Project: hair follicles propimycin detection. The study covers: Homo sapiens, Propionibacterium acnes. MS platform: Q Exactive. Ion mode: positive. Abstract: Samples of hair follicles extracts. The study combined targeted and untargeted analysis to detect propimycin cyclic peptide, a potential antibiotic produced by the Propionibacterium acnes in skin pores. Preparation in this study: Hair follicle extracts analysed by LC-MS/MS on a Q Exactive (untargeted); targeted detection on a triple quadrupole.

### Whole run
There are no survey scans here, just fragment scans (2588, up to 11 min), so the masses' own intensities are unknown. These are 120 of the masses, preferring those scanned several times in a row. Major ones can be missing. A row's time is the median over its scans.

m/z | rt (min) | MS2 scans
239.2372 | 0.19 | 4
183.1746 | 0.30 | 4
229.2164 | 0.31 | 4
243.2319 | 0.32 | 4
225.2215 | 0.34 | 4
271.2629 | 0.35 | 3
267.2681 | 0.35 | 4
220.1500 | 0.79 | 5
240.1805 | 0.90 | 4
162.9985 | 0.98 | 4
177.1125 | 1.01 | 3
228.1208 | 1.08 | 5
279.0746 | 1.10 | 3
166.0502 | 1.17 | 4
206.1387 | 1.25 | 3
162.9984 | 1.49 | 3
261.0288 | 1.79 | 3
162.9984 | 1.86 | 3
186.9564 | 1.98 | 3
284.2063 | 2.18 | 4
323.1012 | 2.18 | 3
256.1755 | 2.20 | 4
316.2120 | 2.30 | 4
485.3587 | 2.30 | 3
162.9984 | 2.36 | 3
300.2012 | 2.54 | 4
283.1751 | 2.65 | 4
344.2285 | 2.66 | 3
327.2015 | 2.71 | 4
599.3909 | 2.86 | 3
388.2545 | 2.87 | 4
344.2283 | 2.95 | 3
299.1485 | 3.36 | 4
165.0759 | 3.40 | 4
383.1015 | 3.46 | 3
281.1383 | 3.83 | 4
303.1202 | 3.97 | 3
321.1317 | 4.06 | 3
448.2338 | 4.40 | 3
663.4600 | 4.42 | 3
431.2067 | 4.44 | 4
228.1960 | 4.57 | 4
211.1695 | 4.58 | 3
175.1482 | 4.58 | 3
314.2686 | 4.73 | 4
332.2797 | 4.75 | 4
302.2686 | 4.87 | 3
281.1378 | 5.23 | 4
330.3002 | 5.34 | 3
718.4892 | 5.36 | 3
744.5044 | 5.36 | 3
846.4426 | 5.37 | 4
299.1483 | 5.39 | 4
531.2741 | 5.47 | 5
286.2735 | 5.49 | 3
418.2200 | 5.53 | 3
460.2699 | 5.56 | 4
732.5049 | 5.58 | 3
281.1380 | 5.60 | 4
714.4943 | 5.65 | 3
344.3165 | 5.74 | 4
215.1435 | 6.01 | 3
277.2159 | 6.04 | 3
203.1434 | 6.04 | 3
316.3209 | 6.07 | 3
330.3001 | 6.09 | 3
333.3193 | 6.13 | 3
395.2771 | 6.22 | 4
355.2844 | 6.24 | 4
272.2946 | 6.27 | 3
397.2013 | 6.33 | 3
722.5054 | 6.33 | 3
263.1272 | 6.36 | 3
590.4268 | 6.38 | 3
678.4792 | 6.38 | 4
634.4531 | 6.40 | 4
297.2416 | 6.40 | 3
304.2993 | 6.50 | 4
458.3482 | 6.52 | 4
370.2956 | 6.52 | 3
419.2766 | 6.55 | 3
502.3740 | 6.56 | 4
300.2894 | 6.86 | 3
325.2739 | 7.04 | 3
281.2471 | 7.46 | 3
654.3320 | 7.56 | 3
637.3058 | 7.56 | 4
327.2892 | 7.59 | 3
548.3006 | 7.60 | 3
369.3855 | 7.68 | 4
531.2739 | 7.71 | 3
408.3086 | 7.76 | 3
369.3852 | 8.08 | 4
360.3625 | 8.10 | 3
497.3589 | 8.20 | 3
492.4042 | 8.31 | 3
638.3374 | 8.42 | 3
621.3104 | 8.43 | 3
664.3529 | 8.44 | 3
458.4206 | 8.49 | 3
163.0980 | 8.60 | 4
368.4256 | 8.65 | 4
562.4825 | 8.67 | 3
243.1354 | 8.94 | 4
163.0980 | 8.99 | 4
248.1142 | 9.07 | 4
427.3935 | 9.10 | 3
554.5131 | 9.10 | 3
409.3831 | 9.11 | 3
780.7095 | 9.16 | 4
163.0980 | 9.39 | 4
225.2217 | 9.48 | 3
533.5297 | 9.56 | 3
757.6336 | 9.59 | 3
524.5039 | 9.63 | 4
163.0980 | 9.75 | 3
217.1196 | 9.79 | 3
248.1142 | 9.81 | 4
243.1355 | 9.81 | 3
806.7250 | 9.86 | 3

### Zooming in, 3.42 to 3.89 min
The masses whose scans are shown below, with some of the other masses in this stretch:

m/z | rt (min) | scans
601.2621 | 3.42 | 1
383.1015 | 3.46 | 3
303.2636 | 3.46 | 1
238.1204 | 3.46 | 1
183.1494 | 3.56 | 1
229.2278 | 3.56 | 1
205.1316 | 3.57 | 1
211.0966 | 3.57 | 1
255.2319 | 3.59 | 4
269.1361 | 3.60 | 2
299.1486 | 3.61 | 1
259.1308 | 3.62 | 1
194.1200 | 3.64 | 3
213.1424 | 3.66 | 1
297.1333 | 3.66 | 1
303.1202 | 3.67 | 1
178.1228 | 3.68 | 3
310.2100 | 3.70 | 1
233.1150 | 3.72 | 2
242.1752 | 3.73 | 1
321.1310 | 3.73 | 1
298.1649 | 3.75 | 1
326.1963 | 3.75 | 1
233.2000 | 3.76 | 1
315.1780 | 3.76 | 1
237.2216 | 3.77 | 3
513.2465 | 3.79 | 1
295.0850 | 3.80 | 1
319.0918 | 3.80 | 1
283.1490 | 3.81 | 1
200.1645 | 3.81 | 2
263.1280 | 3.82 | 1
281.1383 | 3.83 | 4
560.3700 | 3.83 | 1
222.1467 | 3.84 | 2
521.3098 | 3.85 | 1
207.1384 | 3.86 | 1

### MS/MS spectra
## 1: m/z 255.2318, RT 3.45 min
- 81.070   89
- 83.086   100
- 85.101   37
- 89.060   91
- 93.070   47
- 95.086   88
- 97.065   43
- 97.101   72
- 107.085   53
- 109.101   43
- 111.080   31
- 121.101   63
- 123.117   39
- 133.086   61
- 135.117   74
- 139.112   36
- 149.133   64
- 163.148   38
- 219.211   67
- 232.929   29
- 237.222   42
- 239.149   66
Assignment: Ion formula C16H31O2+; adduct and structure open. Confidence 1.00. Likely class: Fatty Acyls.
Fragment ions:
- 81.070 C6H9+
- 83.086 C6H11+
- 85.101 C6H13+
- 93.070 C7H9+
- 95.086 C7H11+
- 97.065 C6H9O+
- 97.101 C7H13+
- 107.085 C8H11+
- 109.101 C8H13+
- 111.080 C7H11O+
- 139.112 C9H15O+
- 219.211 C16H27+ (loss of 2 H2O)
- 237.222 C16H29O+ (loss of H2O)

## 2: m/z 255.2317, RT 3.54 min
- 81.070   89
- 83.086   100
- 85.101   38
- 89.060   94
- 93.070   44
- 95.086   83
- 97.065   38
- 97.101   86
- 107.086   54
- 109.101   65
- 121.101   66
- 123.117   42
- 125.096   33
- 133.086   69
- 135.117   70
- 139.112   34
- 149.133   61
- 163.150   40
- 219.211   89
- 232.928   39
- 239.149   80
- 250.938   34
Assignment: Ion formula C16H31O2+; adduct and structure open. Confidence 1.00. Likely class: Fatty Acyls.
Fragment ions:
- 81.070 C6H9+
- 83.086 C6H11+
- 85.101 C6H13+
- 93.070 C7H9+
- 95.086 C7H11+
- 97.065 C6H9O+
- 97.101 C7H13+
- 107.086 C8H11+
- 109.101 C8H13+
- 125.096 C8H13O+
- 139.112 C9H15O+
- 219.211 C16H27+ (loss of 2 H2O)

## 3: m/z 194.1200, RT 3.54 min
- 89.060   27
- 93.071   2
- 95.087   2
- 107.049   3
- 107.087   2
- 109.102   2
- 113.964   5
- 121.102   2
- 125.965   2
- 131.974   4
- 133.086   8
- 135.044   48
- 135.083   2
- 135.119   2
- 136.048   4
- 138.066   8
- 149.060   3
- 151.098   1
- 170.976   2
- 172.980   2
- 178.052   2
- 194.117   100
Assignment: Ion formula C11H16NO2+; adduct and structure open. Confidence 0.92.
Fragment ions:
- 93.071 C7H9+
- 95.087 C7H11+ (loss of C4H5NO2)
- 107.049 C7H7O+ (loss of C4H9NO)
- 135.044 C8H7O2+ (loss of C3H9N)
- 149.060 C9H9O2+ (loss of C2H7N)
- 194.117 C11H16NO2+ precursor

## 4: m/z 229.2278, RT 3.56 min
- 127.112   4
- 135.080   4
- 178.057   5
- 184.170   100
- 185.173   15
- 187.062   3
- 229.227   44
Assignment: Likely N-[3-(dimethylamino)propyl]octanamide, CCCCCCCC(=O)NCCCN(C)C (C13H28N2O, [M+H]+). Confidence 0.78. Likely class: Fatty Acyls.
Fragment ions:
- 127.112 C8H15O+ from *C(=O)CCCCCCC
- 184.170 C11H22NO+ (loss of C2H7N)
- 229.227 C13H29N2O+ precursor
Possible structures for C13H28N2O [M+H]+ (probability):
- 78% N-[3-(dimethylamino)propyl]octanamide, CCCCCCCC(=O)NCCCN(C)C
- 22% not listed

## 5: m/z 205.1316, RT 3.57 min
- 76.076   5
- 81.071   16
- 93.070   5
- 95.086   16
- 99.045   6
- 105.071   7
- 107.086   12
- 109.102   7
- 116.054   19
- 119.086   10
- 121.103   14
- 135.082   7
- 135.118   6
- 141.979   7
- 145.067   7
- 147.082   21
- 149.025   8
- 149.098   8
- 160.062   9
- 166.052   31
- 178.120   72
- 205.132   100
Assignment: Neutral losses: HCN to 178.120. Low-mass fragments fit 107.086 C8H11+, 93.070 C7H9+, 81.071 C6H9+, 76.076 C3H10NO+.

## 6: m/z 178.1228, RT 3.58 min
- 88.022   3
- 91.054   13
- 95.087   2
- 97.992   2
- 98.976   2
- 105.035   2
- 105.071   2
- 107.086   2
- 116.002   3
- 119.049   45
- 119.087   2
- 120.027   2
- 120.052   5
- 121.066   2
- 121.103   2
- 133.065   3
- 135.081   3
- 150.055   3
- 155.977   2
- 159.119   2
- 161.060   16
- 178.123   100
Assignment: Ion formula C11H16NO+; adduct and structure open. Confidence 1.00.
Fragment ions:
- 91.054 C7H7+ (loss of C4H9NO)
- 107.086 C8H11+ (loss of C3H5NO)
- 119.049 C8H7O+ (loss of C3H9N)
- 133.065 C9H9O+ (loss of C2H7N)
- 135.081 C9H11O+ (loss of C2H5N)
- 178.123 C11H16NO+ precursor

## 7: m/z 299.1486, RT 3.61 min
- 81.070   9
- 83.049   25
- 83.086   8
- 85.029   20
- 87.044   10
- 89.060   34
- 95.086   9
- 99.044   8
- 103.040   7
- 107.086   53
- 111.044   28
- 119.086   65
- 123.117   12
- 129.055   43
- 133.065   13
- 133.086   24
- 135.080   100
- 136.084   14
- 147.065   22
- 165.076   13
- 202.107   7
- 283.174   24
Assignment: Likely formula C15H22O6 ([M+H]+, ion C15H23O6+). Confidence 0.92.
Fragment ions:
- 81.070 C6H9+
- 83.049 C5H7O+
- 83.086 C6H11+
- 85.029 C4H5O2+
- 87.044 C4H7O2+
- 89.060 C4H9O2+
- 95.086 C7H11+
- 99.044 C5H7O2+
- 107.086 C8H11+
- 111.044 C6H7O2+
- 119.086 C9H11+
- 129.055 C6H9O3+
- 133.065 C9H9O+
- 133.086 C6H13O3+
- 135.080 C9H11O+
- 147.065 C6H11O4+
- 165.076 C6H13O5+
Possible structures for C15H22O6 [M+H]+ (probability):
- 8% Cc1ccc(C2OCC(O)C(C(O)C(O)CO)O2)cc1C
- 8% Cc1ccc(C2OC(CO)C(O)C(C(O)CO)O2)cc1C
- 6% Cc1ccc(C2OCC(O)C(C(O)C(O)CO)O2)c(C)c1
- 78% not listed

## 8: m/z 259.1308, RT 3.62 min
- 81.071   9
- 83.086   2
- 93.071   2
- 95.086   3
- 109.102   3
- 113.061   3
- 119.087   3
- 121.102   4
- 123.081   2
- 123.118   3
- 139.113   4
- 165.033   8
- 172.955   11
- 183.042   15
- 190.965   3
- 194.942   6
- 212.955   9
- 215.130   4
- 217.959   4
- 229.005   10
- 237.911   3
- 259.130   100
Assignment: Low-mass fragments fit 95.086 C7H11+, 93.071 C7H9+, 83.086 C6H11+.

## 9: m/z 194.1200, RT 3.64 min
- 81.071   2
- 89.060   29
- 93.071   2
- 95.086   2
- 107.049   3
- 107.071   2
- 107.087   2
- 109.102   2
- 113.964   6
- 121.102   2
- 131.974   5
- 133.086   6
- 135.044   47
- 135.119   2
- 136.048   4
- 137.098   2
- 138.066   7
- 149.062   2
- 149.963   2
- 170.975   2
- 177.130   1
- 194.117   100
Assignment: Ion formula C11H16NO2+; adduct and structure open. Confidence 0.92.
Fragment ions:
- 107.049 C7H7O+ (loss of C4H9NO)
- 135.044 C8H7O2+ (loss of C3H9N)
- 194.117 C11H16NO2+ precursor

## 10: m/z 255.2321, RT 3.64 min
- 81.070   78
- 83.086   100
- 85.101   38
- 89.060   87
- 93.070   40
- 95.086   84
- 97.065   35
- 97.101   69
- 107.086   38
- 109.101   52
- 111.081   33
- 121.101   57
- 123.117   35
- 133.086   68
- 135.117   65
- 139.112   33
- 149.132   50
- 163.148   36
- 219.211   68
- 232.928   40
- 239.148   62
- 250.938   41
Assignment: Ion formula C16H31O2+; adduct and structure open. Confidence 1.00. Likely class: Fatty Acyls.
Fragment ions:
- 81.070 C6H9+
- 83.086 C6H11+
- 85.101 C6H13+
- 93.070 C7H9+
- 95.086 C7H11+
- 97.065 C6H9O+
- 97.101 C7H13+
- 107.086 C8H11+
- 109.101 C8H13+
- 111.081 C7H11O+
- 139.112 C9H15O+
- 219.211 C16H27+ (loss of 2 H2O)

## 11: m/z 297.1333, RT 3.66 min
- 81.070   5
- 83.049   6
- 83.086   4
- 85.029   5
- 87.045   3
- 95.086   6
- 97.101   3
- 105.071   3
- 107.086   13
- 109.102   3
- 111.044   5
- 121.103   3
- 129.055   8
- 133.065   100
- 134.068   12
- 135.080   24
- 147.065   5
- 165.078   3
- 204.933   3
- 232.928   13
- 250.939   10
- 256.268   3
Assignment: Best ion formula, uncertain: C15H21O6+. Confidence 0.66.
Fragment ions:
- 81.070 C6H9+
- 83.049 C5H7O+
- 85.029 C4H5O2+
- 95.086 C7H11+
- 107.086 C8H11+
- 111.044 C6H7O2+
- 129.055 C6H9O3+
- 133.065 C9H9O+
- 135.080 C9H11O+
- 147.065 C6H11O4+

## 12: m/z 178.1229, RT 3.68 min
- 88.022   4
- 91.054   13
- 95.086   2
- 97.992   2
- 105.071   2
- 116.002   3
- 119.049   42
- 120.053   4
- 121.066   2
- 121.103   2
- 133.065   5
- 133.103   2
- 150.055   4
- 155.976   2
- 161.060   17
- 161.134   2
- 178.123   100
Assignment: Ion formula C11H16NO+; adduct and structure open. Confidence 1.00.
Fragment ions:
- 91.054 C7H7+ (loss of C4H9NO)
- 105.071 C8H9+ (loss of C3H7NO)
- 119.049 C8H7O+ (loss of C3H9N)
- 133.065 C9H9O+ (loss of C2H7N)
- 178.123 C11H16NO+ precursor

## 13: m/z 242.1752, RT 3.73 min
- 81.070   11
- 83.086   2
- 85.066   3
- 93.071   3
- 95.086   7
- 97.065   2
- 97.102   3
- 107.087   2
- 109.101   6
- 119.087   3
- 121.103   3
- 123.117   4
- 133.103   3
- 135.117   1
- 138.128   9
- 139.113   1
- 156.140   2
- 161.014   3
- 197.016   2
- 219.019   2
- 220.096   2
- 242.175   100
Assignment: Ion formula C13H24NO3+; adduct and structure open. Confidence 0.99.
Fragment ions:
- 81.070 C6H9+
- 83.086 C6H11+
- 85.066 C5H9O+
- 93.071 C7H9+
- 95.086 C7H11+
- 97.065 C6H9O+
- 97.102 C7H13+
- 107.087 C8H11+
- 109.101 C8H13+
- 242.175 C13H24NO3+ precursor

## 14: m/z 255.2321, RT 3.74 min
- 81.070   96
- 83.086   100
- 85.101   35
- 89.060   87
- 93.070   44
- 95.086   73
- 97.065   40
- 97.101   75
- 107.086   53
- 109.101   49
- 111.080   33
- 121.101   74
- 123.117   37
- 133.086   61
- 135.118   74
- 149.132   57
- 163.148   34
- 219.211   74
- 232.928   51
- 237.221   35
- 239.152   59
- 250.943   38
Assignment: Ion formula C16H31O2+; adduct and structure open. Confidence 1.00. Likely class: Fatty Acyls.
Fragment ions:
- 81.070 C6H9+
- 83.086 C6H11+
- 85.101 C6H13+
- 93.070 C7H9+
- 95.086 C7H11+
- 97.065 C6H9O+
- 97.101 C7H13+
- 107.086 C8H11+
- 109.101 C8H13+
- 111.080 C7H11O+
- 219.211 C16H27+ (loss of 2 H2O)
- 237.221 C16H29O+ (loss of H2O)

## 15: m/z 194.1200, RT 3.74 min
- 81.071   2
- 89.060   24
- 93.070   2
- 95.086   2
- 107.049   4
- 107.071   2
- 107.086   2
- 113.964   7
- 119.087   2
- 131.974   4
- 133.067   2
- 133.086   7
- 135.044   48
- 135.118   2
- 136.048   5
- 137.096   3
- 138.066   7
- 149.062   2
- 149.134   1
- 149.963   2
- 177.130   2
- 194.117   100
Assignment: Ion formula C11H16NO2+; adduct and structure open. Confidence 0.92.
Fragment ions:
- 93.070 C7H9+
- 107.049 C7H7O+ (loss of C4H9NO)
- 135.044 C8H7O2+ (loss of C3H9N)
- 137.096 C9H13O+ (loss of C2H3NO)
- 194.117 C11H16NO2+ precursor

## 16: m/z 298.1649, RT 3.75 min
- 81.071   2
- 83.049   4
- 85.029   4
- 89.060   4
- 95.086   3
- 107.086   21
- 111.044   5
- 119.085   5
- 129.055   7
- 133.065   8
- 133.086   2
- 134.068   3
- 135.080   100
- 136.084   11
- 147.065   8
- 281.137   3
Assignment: Likely formula C15H20O5 ([M+NH4]+, ion C15H24NO5+). Confidence 0.99.
Fragment ions:
- 83.049 C5H7O+
- 85.029 C4H5O2+
- 89.060 C4H9O2+
- 107.086 C8H11+
- 111.044 C6H7O2+
- 119.085 C9H11+
- 129.055 C6H9O3+
- 133.065 C9H9O+
- 135.080 C9H11O+
- 147.065 C6H11O4+

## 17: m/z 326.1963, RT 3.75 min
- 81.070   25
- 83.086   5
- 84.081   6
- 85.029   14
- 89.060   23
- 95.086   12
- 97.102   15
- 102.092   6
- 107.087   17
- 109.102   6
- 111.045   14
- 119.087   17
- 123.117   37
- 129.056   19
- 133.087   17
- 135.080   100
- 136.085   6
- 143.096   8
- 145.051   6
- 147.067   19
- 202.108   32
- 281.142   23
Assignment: Best ion formula, uncertain: C17H28NO5+. Confidence 0.82.
Fragment ions:
- 81.070 C6H9+
- 83.086 C6H11+
- 85.029 C4H5O2+
- 95.086 C7H11+
- 97.102 C7H13+
- 111.045 C6H7O2+
- 135.080 C9H11O+
- 202.108 C9H16NO4+

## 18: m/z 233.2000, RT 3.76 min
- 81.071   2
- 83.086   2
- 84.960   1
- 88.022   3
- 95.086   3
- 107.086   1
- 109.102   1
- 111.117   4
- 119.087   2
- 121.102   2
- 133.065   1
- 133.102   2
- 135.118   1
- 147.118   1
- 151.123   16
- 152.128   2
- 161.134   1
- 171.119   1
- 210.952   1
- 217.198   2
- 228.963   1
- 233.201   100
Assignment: Likely formula C15H24N2 ([M+H]+, ion C15H25N2+). Confidence 0.74.
Fragment ions:
- 81.071 C6H9+
- 83.086 C6H11+
- 95.086 C7H11+
- 107.086 C8H11+
- 109.102 C8H13+
- 111.117 C8H15+
- 133.102 C10H13+
- 151.123 C9H15N2+ (loss of C6H10)
- 233.201 C15H25N2+ precursor

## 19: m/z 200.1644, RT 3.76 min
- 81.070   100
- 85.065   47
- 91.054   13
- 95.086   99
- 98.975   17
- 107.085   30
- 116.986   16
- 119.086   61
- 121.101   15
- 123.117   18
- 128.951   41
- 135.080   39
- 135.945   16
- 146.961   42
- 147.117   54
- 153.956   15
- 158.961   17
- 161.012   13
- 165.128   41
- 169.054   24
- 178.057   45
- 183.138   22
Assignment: Ion formula C11H22NO2+; adduct and structure open. Confidence 0.96.
Fragment ions:
- 81.070 C6H9+
- 85.065 C5H9O+
- 91.054 C7H7+
- 95.086 C7H11+
- 107.085 C8H11+
- 119.086 C9H11+
- 147.117 C11H15+ (loss of 2 H2O + NH3)
- 165.128 C11H17O+ (loss of H2O + NH3)
- 183.138 C11H19O2+ (loss of NH3)

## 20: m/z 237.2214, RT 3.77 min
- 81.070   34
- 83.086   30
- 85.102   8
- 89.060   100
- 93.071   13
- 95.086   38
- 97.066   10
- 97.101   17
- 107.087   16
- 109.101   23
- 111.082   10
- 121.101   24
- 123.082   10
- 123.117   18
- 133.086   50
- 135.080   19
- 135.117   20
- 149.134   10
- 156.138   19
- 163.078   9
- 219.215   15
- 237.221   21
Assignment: Ion formula C16H29O+; adduct and structure open.

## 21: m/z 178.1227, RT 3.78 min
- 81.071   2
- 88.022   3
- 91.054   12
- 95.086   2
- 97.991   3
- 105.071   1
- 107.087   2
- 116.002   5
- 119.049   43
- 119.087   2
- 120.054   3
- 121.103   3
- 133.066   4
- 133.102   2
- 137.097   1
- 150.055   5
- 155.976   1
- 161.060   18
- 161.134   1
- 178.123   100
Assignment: Ion formula C11H16NO+; adduct and structure open. Confidence 1.00.
Fragment ions:
- 91.054 C7H7+ (loss of C4H9NO)
- 95.086 C7H11+ (loss of C4H5NO)
- 119.049 C8H7O+ (loss of C3H9N)
- 178.123 C11H16NO+ precursor

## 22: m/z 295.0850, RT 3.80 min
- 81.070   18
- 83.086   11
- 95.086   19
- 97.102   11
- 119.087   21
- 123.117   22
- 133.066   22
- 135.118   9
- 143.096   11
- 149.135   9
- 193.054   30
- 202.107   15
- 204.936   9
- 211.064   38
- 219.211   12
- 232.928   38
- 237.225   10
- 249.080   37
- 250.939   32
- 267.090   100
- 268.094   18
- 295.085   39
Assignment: Neutral losses: CO to 267.090, CH2O2 to 249.080. Low-mass fragments fit 95.086 C7H11+, 83.086 C6H11+, 81.070 C6H9+.

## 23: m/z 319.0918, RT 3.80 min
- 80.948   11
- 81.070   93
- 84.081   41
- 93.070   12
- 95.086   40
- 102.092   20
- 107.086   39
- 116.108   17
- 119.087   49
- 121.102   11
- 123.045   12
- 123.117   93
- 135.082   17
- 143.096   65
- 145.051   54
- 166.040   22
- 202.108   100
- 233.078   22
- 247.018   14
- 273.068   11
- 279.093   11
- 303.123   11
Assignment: Low-mass fragments fit 102.092 C5H12NO+, 95.086 C7H11+, 93.070 C7H9+, 84.081 C5H10N+, 81.070 C6H9+. Commonly read as 84.081 (lysine or pipecolate immonium), though other structures fit.

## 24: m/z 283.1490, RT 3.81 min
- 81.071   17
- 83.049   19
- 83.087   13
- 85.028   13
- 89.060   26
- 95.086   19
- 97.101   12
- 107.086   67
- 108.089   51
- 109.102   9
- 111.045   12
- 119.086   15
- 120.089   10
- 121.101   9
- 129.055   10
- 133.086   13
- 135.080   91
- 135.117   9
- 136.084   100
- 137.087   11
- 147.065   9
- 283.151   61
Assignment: Low-mass fragments fit 135.080 C9H11O+, 133.086 C6H13O3+, 119.086 C9H11+, 107.086 C8H11+, 97.101 C7H13+, 95.086 C7H11+, 89.060 C4H9O2+, 85.028 C4H5O2+, 83.049 C5H7O+. Commonly read as 89.060 (polyethylene glycol unit), though other structures fit.

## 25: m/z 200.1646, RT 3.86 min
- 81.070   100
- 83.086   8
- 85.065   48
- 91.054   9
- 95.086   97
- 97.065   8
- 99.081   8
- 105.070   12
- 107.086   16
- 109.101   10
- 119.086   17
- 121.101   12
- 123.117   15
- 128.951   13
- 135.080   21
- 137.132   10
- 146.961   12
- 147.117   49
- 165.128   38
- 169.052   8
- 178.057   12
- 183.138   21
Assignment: Ion formula C11H22NO2+; adduct and structure open. Confidence 0.96.
Fragment ions:
- 81.070 C6H9+
- 83.086 C6H11+
- 85.065 C5H9O+
- 91.054 C7H7+
- 95.086 C7H11+
- 97.065 C6H9O+
- 99.081 C6H11O+
- 105.070 C8H9+
- 107.086 C8H11+
- 109.101 C8H13+ (loss of C3H9NO2)
- 119.086 C9H11+
- 137.132 C10H17+ (loss of CH5NO2)
- 147.117 C11H15+ (loss of 2 H2O + NH3)
- 165.128 C11H17O+ (loss of H2O + NH3)
- 183.138 C11H19O2+ (loss of NH3)

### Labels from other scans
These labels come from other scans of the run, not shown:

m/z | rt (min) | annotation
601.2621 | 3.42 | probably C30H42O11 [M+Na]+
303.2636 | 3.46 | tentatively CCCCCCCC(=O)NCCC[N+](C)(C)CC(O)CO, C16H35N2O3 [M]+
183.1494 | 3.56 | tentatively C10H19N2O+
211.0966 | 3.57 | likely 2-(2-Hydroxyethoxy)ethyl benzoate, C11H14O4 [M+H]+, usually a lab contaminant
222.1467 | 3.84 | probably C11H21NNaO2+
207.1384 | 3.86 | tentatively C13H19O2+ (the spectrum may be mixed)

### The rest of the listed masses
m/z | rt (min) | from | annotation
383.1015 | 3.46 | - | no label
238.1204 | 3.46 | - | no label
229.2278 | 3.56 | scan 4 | likely N-[3-(dimethylamino)propyl]octanamide, C13H28N2O [M+H]+, usually a lab contaminant
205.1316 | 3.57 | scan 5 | no label
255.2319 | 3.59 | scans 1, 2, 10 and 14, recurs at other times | C16H31O2+ (perhaps background, or a peak's tail)
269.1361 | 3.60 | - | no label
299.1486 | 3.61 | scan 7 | probably C15H22O6 [M+H]+
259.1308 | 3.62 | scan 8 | no label
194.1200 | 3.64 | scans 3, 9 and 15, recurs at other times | C11H16NO2+ (perhaps background, or a peak's tail)
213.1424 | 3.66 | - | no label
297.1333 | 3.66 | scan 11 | tentatively C15H21O6+
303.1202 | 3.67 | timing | probably [M+Na]+ of the molecule that gives 298.1649 (C15H20O5)
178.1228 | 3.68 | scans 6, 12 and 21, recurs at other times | C11H16NO+ (perhaps background, or a peak's tail)
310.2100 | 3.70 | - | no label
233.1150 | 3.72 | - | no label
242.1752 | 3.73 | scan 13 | C13H24NO3+
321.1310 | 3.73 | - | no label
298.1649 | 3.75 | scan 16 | probably C15H20O5 [M+NH4]+
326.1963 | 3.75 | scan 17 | tentatively C17H28NO5+
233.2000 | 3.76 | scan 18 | probably C15H24N2 [M+H]+
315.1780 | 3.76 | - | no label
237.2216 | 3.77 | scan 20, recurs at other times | probably C16H29O+ (perhaps background, or a peak's tail)
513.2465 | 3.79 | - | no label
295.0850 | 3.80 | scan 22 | no label
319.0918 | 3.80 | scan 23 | no label
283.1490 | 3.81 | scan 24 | no label
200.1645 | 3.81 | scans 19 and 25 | C11H22NO2+
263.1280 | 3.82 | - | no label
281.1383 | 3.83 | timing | probably [M+H]+ of the molecule that gives 298.1649 (C15H20O5)
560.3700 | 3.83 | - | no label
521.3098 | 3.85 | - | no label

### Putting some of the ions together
- At 3.75 min, 3 masses probably come from one molecule, C15H20O5: 298.1649 [M+NH4]+, 281.1383 [M+H]+ and 303.1202 [M+Na]+.